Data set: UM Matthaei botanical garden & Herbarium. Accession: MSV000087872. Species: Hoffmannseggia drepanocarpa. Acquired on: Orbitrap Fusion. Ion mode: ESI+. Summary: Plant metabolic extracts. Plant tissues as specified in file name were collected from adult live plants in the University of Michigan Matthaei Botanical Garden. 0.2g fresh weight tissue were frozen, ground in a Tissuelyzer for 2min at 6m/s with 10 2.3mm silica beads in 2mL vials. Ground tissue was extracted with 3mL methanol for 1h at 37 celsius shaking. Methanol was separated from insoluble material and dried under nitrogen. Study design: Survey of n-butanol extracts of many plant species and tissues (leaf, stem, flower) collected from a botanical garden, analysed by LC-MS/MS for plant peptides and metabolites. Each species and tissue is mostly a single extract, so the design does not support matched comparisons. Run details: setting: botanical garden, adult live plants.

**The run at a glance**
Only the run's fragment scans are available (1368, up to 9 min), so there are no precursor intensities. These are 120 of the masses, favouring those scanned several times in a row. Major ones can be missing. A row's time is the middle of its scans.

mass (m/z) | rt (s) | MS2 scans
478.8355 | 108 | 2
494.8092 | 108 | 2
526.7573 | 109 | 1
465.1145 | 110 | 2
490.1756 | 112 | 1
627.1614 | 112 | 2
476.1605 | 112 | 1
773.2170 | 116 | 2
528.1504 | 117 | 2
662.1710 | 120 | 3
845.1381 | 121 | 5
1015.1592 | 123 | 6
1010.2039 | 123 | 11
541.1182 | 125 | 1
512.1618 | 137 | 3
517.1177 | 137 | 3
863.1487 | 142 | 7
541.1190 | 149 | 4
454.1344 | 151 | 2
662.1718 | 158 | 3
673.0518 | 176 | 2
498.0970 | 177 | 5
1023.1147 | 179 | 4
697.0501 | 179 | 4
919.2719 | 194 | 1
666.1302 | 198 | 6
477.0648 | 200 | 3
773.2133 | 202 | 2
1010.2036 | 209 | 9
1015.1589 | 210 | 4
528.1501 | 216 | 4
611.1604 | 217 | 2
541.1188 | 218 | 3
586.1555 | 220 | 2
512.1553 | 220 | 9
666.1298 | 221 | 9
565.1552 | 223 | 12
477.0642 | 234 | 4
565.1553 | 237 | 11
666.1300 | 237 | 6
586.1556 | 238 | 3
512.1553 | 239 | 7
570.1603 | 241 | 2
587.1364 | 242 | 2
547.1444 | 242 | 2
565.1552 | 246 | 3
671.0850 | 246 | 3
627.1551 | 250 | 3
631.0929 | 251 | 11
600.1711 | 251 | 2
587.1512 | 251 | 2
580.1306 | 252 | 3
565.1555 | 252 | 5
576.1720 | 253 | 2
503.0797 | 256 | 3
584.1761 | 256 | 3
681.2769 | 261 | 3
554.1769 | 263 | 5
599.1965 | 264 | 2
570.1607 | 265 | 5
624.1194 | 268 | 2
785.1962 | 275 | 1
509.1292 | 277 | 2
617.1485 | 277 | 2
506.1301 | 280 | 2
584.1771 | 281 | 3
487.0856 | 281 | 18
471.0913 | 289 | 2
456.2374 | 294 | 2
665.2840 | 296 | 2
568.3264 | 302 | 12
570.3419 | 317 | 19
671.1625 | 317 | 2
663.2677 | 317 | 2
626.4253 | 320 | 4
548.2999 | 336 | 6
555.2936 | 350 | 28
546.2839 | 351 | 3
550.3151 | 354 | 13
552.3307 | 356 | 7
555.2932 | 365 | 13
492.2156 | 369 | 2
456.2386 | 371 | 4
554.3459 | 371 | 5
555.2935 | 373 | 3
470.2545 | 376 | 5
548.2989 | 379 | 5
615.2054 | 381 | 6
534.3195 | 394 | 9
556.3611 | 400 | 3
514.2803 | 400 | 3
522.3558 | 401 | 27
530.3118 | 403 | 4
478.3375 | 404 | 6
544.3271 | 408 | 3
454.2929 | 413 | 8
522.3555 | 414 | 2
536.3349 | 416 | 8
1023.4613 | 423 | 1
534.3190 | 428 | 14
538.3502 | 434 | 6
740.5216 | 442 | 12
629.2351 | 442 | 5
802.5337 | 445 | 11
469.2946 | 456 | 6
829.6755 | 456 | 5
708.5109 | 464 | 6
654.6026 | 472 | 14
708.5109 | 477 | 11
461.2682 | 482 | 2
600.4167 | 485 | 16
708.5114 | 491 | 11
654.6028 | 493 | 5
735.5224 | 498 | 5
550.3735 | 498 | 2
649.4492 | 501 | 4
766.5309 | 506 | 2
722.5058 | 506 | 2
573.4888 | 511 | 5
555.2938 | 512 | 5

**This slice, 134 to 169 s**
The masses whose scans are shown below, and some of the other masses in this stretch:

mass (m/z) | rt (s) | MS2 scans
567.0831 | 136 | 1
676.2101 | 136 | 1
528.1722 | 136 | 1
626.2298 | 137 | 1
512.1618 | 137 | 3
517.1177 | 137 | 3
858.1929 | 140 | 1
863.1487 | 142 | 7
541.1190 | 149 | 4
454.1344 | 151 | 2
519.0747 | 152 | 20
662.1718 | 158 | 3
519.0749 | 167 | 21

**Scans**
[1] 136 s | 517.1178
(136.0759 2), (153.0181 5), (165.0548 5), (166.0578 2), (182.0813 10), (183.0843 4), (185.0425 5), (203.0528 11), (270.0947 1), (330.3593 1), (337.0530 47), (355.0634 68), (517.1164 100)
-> Likely formula C19H26O15 ([M+Na]+, ion C19H26NaO15+). Confidence 0.79.
Annotated peaks:
  153.0181: C7H5O4+
  165.0548: C9H9O3+
  185.0425: C6H10NaO5+
  203.0528: C6H12NaO6+
  337.0530: C13H14NaO9+
  355.0634: C13H16NaO10+
  517.1164: precursor
Structure candidates for C19H26O15 [M+Na]+, most likely first:
  2-O-Galloylsucrose, O=C(OC1C(OC2(CO)OC(CO)C(O)C2O)OC(CO)C(O)C1O)c1cc(O)c(O)c(O)c1 0.14
  1a(2)-O-Galloylsucrose, O=C(OCC1(OC2OC(CO)C(O)C(O)C2O)OC(CO)C(O)C1O)c1cc(O)c(O)c(O)c1 0.11
  6a(2)-O-Galloylsucrose, O=C(OCC1OC(CO)(OC2OC(CO)C(O)C(O)C2O)C(O)C1O)c1cc(O)c(O)c(O)c1 0.05
  O=C(OC1C(CO)OC(CO)(OC2OC(CO)C(O)C(O)C2O)C1O)c1cc(O)c(O)c(O)c1 0.05
  something else 0.65

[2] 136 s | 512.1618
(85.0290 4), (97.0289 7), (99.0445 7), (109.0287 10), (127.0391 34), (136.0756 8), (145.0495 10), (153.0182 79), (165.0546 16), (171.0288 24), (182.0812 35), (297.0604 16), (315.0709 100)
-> Comes out with scan 1, and together they fit one molecule, C19H26O15, as [M+Na]+ there and [M+NH4]+ here. The ion is then C19H30NO15+.
Annotated peaks:
  85.0290: C4H5O2+
  97.0289: C5H5O2+
  99.0445: C5H7O2+
  109.0287: C6H5O2+
  127.0391: C6H7O3+
  145.0495: C6H9O4+
  153.0182: C7H5O4+
  165.0546: C9H9O3+
  171.0288: C7H7O5+
  182.0812: C9H12NO3+
  315.0709: C13H15O9+

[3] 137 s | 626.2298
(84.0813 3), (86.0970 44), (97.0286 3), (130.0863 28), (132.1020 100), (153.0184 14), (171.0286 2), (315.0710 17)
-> Candidate ion formulas, none certain: C25H40NO17+, score 0.88. If C25H40NO17+: fragments: 315.0710 C13H15O9+, 153.0184 C7H5O4+. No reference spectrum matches.

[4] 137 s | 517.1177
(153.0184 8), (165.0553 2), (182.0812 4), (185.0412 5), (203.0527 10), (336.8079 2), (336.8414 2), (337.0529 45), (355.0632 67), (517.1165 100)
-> Likely formula C19H26O15 ([M+Na]+, ion C19H26NaO15+). Confidence 0.79.
Annotated peaks:
  153.0184: C7H5O4+
  203.0527: C6H12NaO6+
  337.0529: C13H14NaO9+
  355.0632: C13H16NaO10+
  517.1165: precursor
Structure candidates for C19H26O15 [M+Na]+, most likely first:
  2-O-Galloylsucrose, O=C(OC1C(OC2(CO)OC(CO)C(O)C2O)OC(CO)C(O)C1O)c1cc(O)c(O)c(O)c1 0.14
  1a(2)-O-Galloylsucrose, O=C(OCC1(OC2OC(CO)C(O)C(O)C2O)OC(CO)C(O)C1O)c1cc(O)c(O)c(O)c1 0.11
  6a(2)-O-Galloylsucrose, O=C(OCC1OC(CO)(OC2OC(CO)C(O)C(O)C2O)C(O)C1O)c1cc(O)c(O)c(O)c1 0.05
  O=C(OC1C(CO)OC(CO)(OC2OC(CO)C(O)C(O)C2O)C1O)c1cc(O)c(O)c(O)c1 0.05
  something else 0.65

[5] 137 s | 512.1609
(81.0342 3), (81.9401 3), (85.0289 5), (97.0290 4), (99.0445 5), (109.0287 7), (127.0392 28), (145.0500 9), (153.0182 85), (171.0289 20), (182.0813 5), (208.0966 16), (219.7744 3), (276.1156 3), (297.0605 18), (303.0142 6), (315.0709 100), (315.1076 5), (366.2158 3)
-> Comes out with scan 1, and together they fit one molecule, C19H26O15, as [M+Na]+ there and [M+NH4]+ here. [M+NH4]+ of C19H26O15; a weak lead is 6-O-Galloylsucrose, O=C(OCC1OC(OC2(CO)OC(CO)C(O)C2O)C(O)C(O)C1O)c1cc(O)c(O)c(O)c1 or something close to it. Confidence 0.52.
Annotated peaks:
  85.0289: C4H5O2+
  99.0445: C5H7O2+
  109.0287: C6H5O2+
  127.0392: C6H7O3+
  145.0500: C6H9O4+
  153.0182: C7H5O4+
  171.0289: C7H7O5+
  182.0813: C9H12NO3+
  208.0966: C11H14NO3+
  315.0709: C13H15O9+
  315.1076: C14H19O8+
Structure candidates for C19H26O15 [M+NH4]+, most likely first:
  6-O-Galloylsucrose, O=C(OCC1OC(OC2(CO)OC(CO)C(O)C2O)C(O)C(O)C1O)c1cc(O)c(O)c(O)c1 0.15
  6a(2)-O-Galloylsucrose, O=C(OCC1OC(CO)(OC2OC(CO)C(O)C(O)C2O)C(O)C1O)c1cc(O)c(O)c(O)c1 0.04
  something else 0.81

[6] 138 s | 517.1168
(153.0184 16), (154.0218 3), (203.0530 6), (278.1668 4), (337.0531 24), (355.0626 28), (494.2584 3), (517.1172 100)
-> Appears at about the same time as scan 5, and the two masses fit one molecule, C19H26O15, as [M+NH4]+ there and [M+Na]+ here. That would make the ion C19H26NaO15+.
Annotated peaks:
  153.0184: C7H5O4+
  203.0530: C6H12NaO6+
  337.0531: C13H14NaO9+
  355.0626: C13H16NaO10+
  517.1172: precursor
Structure candidates for C19H26O15 [M+Na]+, most likely first:
  2-O-Galloylsucrose, O=C(OC1C(OC2(CO)OC(CO)C(O)C2O)OC(CO)C(O)C1O)c1cc(O)c(O)c(O)c1 0.14
  1a(2)-O-Galloylsucrose, O=C(OCC1(OC2OC(CO)C(O)C(O)C2O)OC(CO)C(O)C1O)c1cc(O)c(O)c(O)c1 0.11
  6a(2)-O-Galloylsucrose, O=C(OCC1OC(CO)(OC2OC(CO)C(O)C(O)C2O)C(O)C1O)c1cc(O)c(O)c(O)c1 0.05
  O=C(OC1C(CO)OC(CO)(OC2OC(CO)C(O)C(O)C2O)C1O)c1cc(O)c(O)c(O)c1 0.05
  something else 0.65

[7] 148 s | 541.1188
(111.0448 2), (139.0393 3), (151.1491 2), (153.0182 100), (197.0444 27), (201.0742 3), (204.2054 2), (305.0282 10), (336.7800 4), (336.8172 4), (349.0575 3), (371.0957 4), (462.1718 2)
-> Likely formula C23H24O15 ([M+H]+, ion C23H25O15+). Confidence 0.86.
Annotated peaks:
  153.0182: C7H5O4+
  197.0444: C9H9O5+
  305.0282: C14H9O8+
  371.0957: C16H19O10+

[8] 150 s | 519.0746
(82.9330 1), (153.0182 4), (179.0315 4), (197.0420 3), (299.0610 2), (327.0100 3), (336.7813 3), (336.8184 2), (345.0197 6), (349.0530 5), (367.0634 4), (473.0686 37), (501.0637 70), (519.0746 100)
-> [M+Na]+ of C21H20O14; a weak lead is O=C(Oc1cc(C(=O)OC2CC(O)(C(=O)O)CC(O)C2O)cc(O)c1O)c1cc(O)c(O)c(O)c1 or something close to it. Confidence 0.51.
Annotated peaks:
  153.0182: C7H5O4+
  179.0315: C7H8NaO4+
  197.0420: C7H10NaO5+
  327.0100: C14H8NaO8+
  349.0530: C14H14NaO9+
  367.0634: C14H16NaO10+
  473.0686: C20H18NaO12+ (loss of CH2O2)
  501.0637: C21H18NaO13+ (loss of H2O)
  519.0746: precursor
Structure candidates for C21H20O14 [M+Na]+, most likely first:
  O=C(Oc1cc(C(=O)OC2CC(O)(C(=O)O)CC(O)C2O)cc(O)c1O)c1cc(O)c(O)c(O)c1 0.16
  O=C(Oc1c(O)cc(C(=O)OC2CC(O)(C(=O)O)CC(O)C2O)cc1O)c1cc(O)c(O)c(O)c1 0.11
  3,4-di-O-galloylquinic acid, O=C(OC1CC(O)(C(=O)O)CC(O)C1OC(=O)c1cc(O)c(O)c(O)c1)c1cc(O)c(O)c(O)c1 0.05
  O=C(OC1CC(O)(C(=O)O)CC(OC(=O)c2cc(O)c(O)c(O)c2)C1O)c1cc(O)c(O)c(O)c1 0.03
  something else 0.65

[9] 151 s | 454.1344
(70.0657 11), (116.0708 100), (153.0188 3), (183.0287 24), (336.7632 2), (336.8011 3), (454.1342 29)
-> The ion is best explained as C20H24NO11+.
Annotated peaks:
  183.0287: C8H7O5+
  454.1342: precursor

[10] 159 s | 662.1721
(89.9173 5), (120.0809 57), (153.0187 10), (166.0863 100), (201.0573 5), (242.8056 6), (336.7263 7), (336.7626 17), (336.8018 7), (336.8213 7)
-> Candidate ion formulas, none certain: C30H32NO16+, score 0.68. If C30H32NO16+: peaks explained: 166.0863 C9H12NO2+, 153.0187 C7H5O4+. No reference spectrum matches.

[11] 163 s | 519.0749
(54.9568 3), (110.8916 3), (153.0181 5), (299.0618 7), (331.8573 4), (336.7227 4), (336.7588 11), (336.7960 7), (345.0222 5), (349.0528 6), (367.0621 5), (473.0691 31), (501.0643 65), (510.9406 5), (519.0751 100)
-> [M+Na]+ of C21H20O14; a weak lead is O=C(Oc1cc(C(=O)OC2CC(O)(C(=O)O)CC(O)C2O)cc(O)c1O)c1cc(O)c(O)c(O)c1 or something close to it. Confidence 0.50.
Annotated peaks:
  153.0181: C7H5O4+
  299.0618: C9H15O11+
  345.0222: C14H10NaO9+
  349.0528: C14H14NaO9+
  367.0621: C14H16NaO10+
  473.0691: C20H18NaO12+ (loss of CH2O2)
  501.0643: C21H18NaO13+ (loss of H2O)
  519.0751: precursor
Structure candidates for C21H20O14 [M+Na]+, most likely first:
  O=C(Oc1cc(C(=O)OC2CC(O)(C(=O)O)CC(O)C2O)cc(O)c1O)c1cc(O)c(O)c(O)c1 0.15
  O=C(Oc1c(O)cc(C(=O)OC2CC(O)(C(=O)O)CC(O)C2O)cc1O)c1cc(O)c(O)c(O)c1 0.11
  3,4-di-O-galloylquinic acid, O=C(OC1CC(O)(C(=O)O)CC(O)C1OC(=O)c1cc(O)c(O)c(O)c1)c1cc(O)c(O)c(O)c1 0.05
  O=C(OC1CC(O)(C(=O)O)CC(OC(=O)c2cc(O)c(O)c(O)c2)C1O)c1cc(O)c(O)c(O)c1 0.03
  something else 0.66

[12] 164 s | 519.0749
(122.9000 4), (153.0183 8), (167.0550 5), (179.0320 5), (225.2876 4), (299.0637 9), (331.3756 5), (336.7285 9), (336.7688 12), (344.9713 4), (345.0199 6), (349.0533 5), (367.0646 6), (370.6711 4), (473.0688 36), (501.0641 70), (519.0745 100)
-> [M+Na]+ of C21H20O14; a weak lead is O=C(Oc1cc(C(=O)OC2CC(O)(C(=O)O)CC(O)C2O)cc(O)c1O)c1cc(O)c(O)c(O)c1 or something close to it. Confidence 0.50.
Annotated peaks:
  153.0183: C7H5O4+
  167.0550: C5H11O6+
  179.0320: C7H8NaO4+
  349.0533: C14H14NaO9+
  473.0688: C20H18NaO12+ (loss of CH2O2)
  501.0641: C21H18NaO13+ (loss of H2O)
  519.0745: precursor
Structure candidates for C21H20O14 [M+Na]+, most likely first:
  O=C(Oc1cc(C(=O)OC2CC(O)(C(=O)O)CC(O)C2O)cc(O)c1O)c1cc(O)c(O)c(O)c1 0.15
  O=C(Oc1c(O)cc(C(=O)OC2CC(O)(C(=O)O)CC(O)C2O)cc1O)c1cc(O)c(O)c(O)c1 0.11
  3,4-di-O-galloylquinic acid, O=C(OC1CC(O)(C(=O)O)CC(O)C1OC(=O)c1cc(O)c(O)c(O)c1)c1cc(O)c(O)c(O)c1 0.05
  O=C(OC1CC(O)(C(=O)O)CC(OC(=O)c2cc(O)c(O)c(O)c2)C1O)c1cc(O)c(O)c(O)c1 0.03
  something else 0.66

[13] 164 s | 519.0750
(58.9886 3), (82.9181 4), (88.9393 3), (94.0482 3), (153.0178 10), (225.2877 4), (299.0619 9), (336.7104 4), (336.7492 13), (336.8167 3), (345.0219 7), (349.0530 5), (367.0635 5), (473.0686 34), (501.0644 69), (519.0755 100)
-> [M+Na]+ of C21H20O14; a weak lead is O=C(Oc1cc(C(=O)OC2CC(O)(C(=O)O)CC(O)C2O)cc(O)c1O)c1cc(O)c(O)c(O)c1 or something close to it. Confidence 0.50.
Annotated peaks:
  153.0178: C7H5O4+
  299.0619: C9H15O11+
  345.0219: C14H10NaO9+
  349.0530: C14H14NaO9+
  367.0635: C14H16NaO10+
  473.0686: C20H18NaO12+ (loss of CH2O2)
  501.0644: C21H18NaO13+ (loss of H2O)
  519.0755: precursor
Structure candidates for C21H20O14 [M+Na]+, most likely first:
  O=C(Oc1cc(C(=O)OC2CC(O)(C(=O)O)CC(O)C2O)cc(O)c1O)c1cc(O)c(O)c(O)c1 0.15
  O=C(Oc1c(O)cc(C(=O)OC2CC(O)(C(=O)O)CC(O)C2O)cc1O)c1cc(O)c(O)c(O)c1 0.11
  3,4-di-O-galloylquinic acid, O=C(OC1CC(O)(C(=O)O)CC(O)C1OC(=O)c1cc(O)c(O)c(O)c1)c1cc(O)c(O)c(O)c1 0.05
  O=C(OC1CC(O)(C(=O)O)CC(OC(=O)c2cc(O)c(O)c(O)c2)C1O)c1cc(O)c(O)c(O)c1 0.03
  something else 0.66

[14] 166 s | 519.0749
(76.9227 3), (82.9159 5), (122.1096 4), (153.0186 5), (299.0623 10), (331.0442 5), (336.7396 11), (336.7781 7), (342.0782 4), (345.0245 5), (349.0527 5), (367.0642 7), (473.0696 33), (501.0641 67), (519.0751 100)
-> [M+Na]+ of C21H20O14; a weak lead is O=C(Oc1cc(C(=O)OC2CC(O)(C(=O)O)CC(O)C2O)cc(O)c1O)c1cc(O)c(O)c(O)c1 or something close to it. Confidence 0.50.
Annotated peaks:
  153.0186: C7H5O4+
  299.0623: C9H15O11+
  345.0245: C16H9O9+
  349.0527: C14H14NaO9+
  367.0642: C14H16NaO10+
  473.0696: C20H18NaO12+ (loss of CH2O2)
  501.0641: C21H18NaO13+ (loss of H2O)
  519.0751: precursor
Structure candidates for C21H20O14 [M+Na]+, most likely first:
  O=C(Oc1cc(C(=O)OC2CC(O)(C(=O)O)CC(O)C2O)cc(O)c1O)c1cc(O)c(O)c(O)c1 0.15
  O=C(Oc1c(O)cc(C(=O)OC2CC(O)(C(=O)O)CC(O)C2O)cc1O)c1cc(O)c(O)c(O)c1 0.11
  3,4-di-O-galloylquinic acid, O=C(OC1CC(O)(C(=O)O)CC(O)C1OC(=O)c1cc(O)c(O)c(O)c1)c1cc(O)c(O)c(O)c1 0.05
  O=C(OC1CC(O)(C(=O)O)CC(OC(=O)c2cc(O)c(O)c(O)c2)C1O)c1cc(O)c(O)c(O)c1 0.03
  something else 0.66

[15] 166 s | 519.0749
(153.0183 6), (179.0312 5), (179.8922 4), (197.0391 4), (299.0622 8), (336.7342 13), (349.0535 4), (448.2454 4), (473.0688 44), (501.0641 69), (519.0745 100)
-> [M+Na]+ of C21H20O14; a weak lead is O=C(Oc1cc(C(=O)OC2CC(O)(C(=O)O)CC(O)C2O)cc(O)c1O)c1cc(O)c(O)c(O)c1 or something close to it. Confidence 0.50.
Annotated peaks:
  153.0183: C7H5O4+
  179.0312: C7H8NaO4+
  299.0622: C9H15O11+
  349.0535: C14H14NaO9+
  473.0688: C20H18NaO12+ (loss of CH2O2)
  501.0641: C21H18NaO13+ (loss of H2O)
  519.0745: precursor
Structure candidates for C21H20O14 [M+Na]+, most likely first:
  O=C(Oc1cc(C(=O)OC2CC(O)(C(=O)O)CC(O)C2O)cc(O)c1O)c1cc(O)c(O)c(O)c1 0.16
  O=C(Oc1c(O)cc(C(=O)OC2CC(O)(C(=O)O)CC(O)C2O)cc1O)c1cc(O)c(O)c(O)c1 0.11
  3,4-di-O-galloylquinic acid, O=C(OC1CC(O)(C(=O)O)CC(O)C1OC(=O)c1cc(O)c(O)c(O)c1)c1cc(O)c(O)c(O)c1 0.05
  O=C(OC1CC(O)(C(=O)O)CC(OC(=O)c2cc(O)c(O)c(O)c2)C1O)c1cc(O)c(O)c(O)c1 0.03
  something else 0.65

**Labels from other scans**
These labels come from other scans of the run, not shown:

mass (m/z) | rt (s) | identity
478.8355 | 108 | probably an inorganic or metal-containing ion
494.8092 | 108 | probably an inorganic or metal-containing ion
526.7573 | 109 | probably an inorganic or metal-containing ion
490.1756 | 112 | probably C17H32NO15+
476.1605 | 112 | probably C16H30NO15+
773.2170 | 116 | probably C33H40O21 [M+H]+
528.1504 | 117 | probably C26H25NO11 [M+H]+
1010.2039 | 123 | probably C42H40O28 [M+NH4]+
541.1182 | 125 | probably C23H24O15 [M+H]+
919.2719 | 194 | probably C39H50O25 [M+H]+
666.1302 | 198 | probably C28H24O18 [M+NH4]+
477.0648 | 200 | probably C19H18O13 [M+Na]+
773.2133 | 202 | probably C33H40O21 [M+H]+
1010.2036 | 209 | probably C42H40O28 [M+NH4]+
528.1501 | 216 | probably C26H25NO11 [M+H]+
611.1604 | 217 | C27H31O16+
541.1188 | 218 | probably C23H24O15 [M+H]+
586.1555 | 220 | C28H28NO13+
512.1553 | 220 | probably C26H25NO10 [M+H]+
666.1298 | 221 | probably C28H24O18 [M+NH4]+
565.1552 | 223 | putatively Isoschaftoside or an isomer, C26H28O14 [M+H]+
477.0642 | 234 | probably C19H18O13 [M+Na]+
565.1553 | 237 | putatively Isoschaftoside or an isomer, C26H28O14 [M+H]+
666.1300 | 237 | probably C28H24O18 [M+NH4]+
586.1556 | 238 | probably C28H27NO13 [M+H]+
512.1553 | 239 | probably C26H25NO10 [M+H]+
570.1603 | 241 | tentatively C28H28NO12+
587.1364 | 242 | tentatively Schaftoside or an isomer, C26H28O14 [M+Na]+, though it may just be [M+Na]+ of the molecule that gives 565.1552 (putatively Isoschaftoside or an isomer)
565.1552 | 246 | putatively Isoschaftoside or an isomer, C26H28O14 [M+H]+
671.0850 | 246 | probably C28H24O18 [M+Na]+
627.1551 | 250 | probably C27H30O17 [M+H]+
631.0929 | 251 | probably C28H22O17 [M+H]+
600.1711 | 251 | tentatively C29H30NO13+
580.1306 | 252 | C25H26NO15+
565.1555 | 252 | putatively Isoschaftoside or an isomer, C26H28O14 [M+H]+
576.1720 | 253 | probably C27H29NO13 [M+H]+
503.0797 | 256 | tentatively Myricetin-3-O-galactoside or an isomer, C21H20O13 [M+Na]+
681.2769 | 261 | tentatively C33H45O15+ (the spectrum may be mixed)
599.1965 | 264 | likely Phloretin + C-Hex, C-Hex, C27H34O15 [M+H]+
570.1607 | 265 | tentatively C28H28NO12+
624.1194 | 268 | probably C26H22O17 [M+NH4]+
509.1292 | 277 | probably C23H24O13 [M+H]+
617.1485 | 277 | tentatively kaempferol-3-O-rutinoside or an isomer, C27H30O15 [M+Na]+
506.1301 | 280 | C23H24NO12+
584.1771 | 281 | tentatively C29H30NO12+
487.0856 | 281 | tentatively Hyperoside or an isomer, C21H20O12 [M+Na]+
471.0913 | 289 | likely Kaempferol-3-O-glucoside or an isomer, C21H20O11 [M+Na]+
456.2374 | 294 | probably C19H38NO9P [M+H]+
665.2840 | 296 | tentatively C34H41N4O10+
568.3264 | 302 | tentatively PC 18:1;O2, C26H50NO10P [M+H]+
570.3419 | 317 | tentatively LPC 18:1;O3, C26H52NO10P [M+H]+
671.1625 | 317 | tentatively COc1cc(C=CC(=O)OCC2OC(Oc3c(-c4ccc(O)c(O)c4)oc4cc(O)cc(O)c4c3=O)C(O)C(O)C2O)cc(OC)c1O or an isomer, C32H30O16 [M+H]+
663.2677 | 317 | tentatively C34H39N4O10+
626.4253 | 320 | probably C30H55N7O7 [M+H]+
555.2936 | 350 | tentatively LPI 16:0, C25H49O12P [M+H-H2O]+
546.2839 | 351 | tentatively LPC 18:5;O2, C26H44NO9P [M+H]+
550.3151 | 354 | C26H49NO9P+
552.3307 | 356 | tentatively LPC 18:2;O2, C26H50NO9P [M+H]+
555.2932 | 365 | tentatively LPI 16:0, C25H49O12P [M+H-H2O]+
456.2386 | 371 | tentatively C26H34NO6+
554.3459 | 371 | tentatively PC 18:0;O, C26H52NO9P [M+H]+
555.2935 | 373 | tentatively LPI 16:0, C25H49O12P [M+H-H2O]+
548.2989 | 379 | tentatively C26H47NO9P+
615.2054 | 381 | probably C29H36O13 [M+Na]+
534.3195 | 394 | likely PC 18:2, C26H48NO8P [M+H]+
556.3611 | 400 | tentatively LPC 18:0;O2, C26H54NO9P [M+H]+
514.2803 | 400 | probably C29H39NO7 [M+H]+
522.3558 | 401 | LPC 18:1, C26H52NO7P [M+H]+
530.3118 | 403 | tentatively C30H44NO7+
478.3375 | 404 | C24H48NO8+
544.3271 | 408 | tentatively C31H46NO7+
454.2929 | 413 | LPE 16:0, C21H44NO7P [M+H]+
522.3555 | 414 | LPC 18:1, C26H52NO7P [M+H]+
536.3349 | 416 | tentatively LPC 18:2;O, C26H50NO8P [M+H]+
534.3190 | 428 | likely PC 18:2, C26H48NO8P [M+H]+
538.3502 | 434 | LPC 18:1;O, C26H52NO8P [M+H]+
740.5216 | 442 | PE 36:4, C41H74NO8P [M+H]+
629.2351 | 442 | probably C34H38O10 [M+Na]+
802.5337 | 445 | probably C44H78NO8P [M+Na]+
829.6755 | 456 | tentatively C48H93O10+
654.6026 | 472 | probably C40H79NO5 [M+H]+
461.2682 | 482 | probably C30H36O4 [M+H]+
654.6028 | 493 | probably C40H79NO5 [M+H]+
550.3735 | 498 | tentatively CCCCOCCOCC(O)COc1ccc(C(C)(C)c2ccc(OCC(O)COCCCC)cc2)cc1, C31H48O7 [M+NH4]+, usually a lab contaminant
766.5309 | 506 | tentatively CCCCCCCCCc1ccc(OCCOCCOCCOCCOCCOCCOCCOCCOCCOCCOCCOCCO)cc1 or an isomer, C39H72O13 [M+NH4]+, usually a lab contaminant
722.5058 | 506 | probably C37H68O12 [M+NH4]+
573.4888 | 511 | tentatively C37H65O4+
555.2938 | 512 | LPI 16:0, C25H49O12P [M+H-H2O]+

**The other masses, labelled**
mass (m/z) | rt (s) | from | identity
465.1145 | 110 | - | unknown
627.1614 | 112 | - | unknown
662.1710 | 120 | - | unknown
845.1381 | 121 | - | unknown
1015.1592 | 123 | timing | probably [M+Na]+ of the molecule that gives 1010.2039 (C42H40O28)
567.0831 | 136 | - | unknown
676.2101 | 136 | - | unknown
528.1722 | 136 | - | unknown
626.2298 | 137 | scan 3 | unknown
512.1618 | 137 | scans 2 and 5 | tentatively 6-O-Galloylsucrose or an isomer, C19H26O15 [M+NH4]+
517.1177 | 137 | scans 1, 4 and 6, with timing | probably [M+Na]+ of the molecule that gives 512.1618 (tentatively 6-O-Galloylsucrose or an isomer)
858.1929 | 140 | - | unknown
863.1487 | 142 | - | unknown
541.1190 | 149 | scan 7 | probably C23H24O15 [M+H]+
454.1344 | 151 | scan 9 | C20H24NO11+
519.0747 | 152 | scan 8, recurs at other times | tentatively O=C(Oc1cc(C(=O)OC2CC(O)(C(=O)O)CC(O)C2O)cc(O)c1O)c1cc(O)c(O)c(O)c1 or an isomer, C21H20O14 [M+Na]+ (perhaps background, or a peak's tail)
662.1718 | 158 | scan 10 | unknown
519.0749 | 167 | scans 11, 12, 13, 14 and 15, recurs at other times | tentatively O=C(Oc1cc(C(=O)OC2CC(O)(C(=O)O)CC(O)C2O)cc(O)c1O)c1cc(O)c(O)c(O)c1 or an isomer, C21H20O14 [M+Na]+ (perhaps background, or a peak's tail)
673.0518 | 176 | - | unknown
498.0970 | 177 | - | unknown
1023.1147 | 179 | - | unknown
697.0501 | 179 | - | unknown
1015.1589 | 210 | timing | probably [M+Na]+ of the molecule that gives 1010.2036 (C42H40O28)
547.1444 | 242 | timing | probably [M+H-H2O]+ of the molecule that gives 565.1552 (putatively Isoschaftoside or an isomer)
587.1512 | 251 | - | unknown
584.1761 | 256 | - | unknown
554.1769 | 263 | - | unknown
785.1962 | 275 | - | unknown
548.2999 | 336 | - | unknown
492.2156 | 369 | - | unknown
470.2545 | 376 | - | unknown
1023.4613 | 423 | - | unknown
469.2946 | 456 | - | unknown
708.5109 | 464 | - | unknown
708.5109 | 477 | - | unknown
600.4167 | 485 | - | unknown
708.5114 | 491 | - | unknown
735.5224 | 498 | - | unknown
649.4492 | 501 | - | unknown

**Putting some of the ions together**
- At 123 s, 2 masses probably come from one molecule, C42H40O28: 1010.2039 [M+NH4]+ and 1015.1592 [M+Na]+.
- At 137 s, 2 masses probably come from one molecule, tentatively 6-O-Galloylsucrose or an isomer (C19H26O15): 512.1618 [M+NH4]+ and 517.1177 [M+Na]+.
- At 209 s, 2 masses probably come from one molecule, C42H40O28: 1010.2036 [M+NH4]+ and 1015.1589 [M+Na]+.
- At 246 s, 2 masses probably come from one molecule, putatively Isoschaftoside or an isomer (C26H28O14): 565.1552 [M+H]+ and 547.1444 [M+H-H2O]+.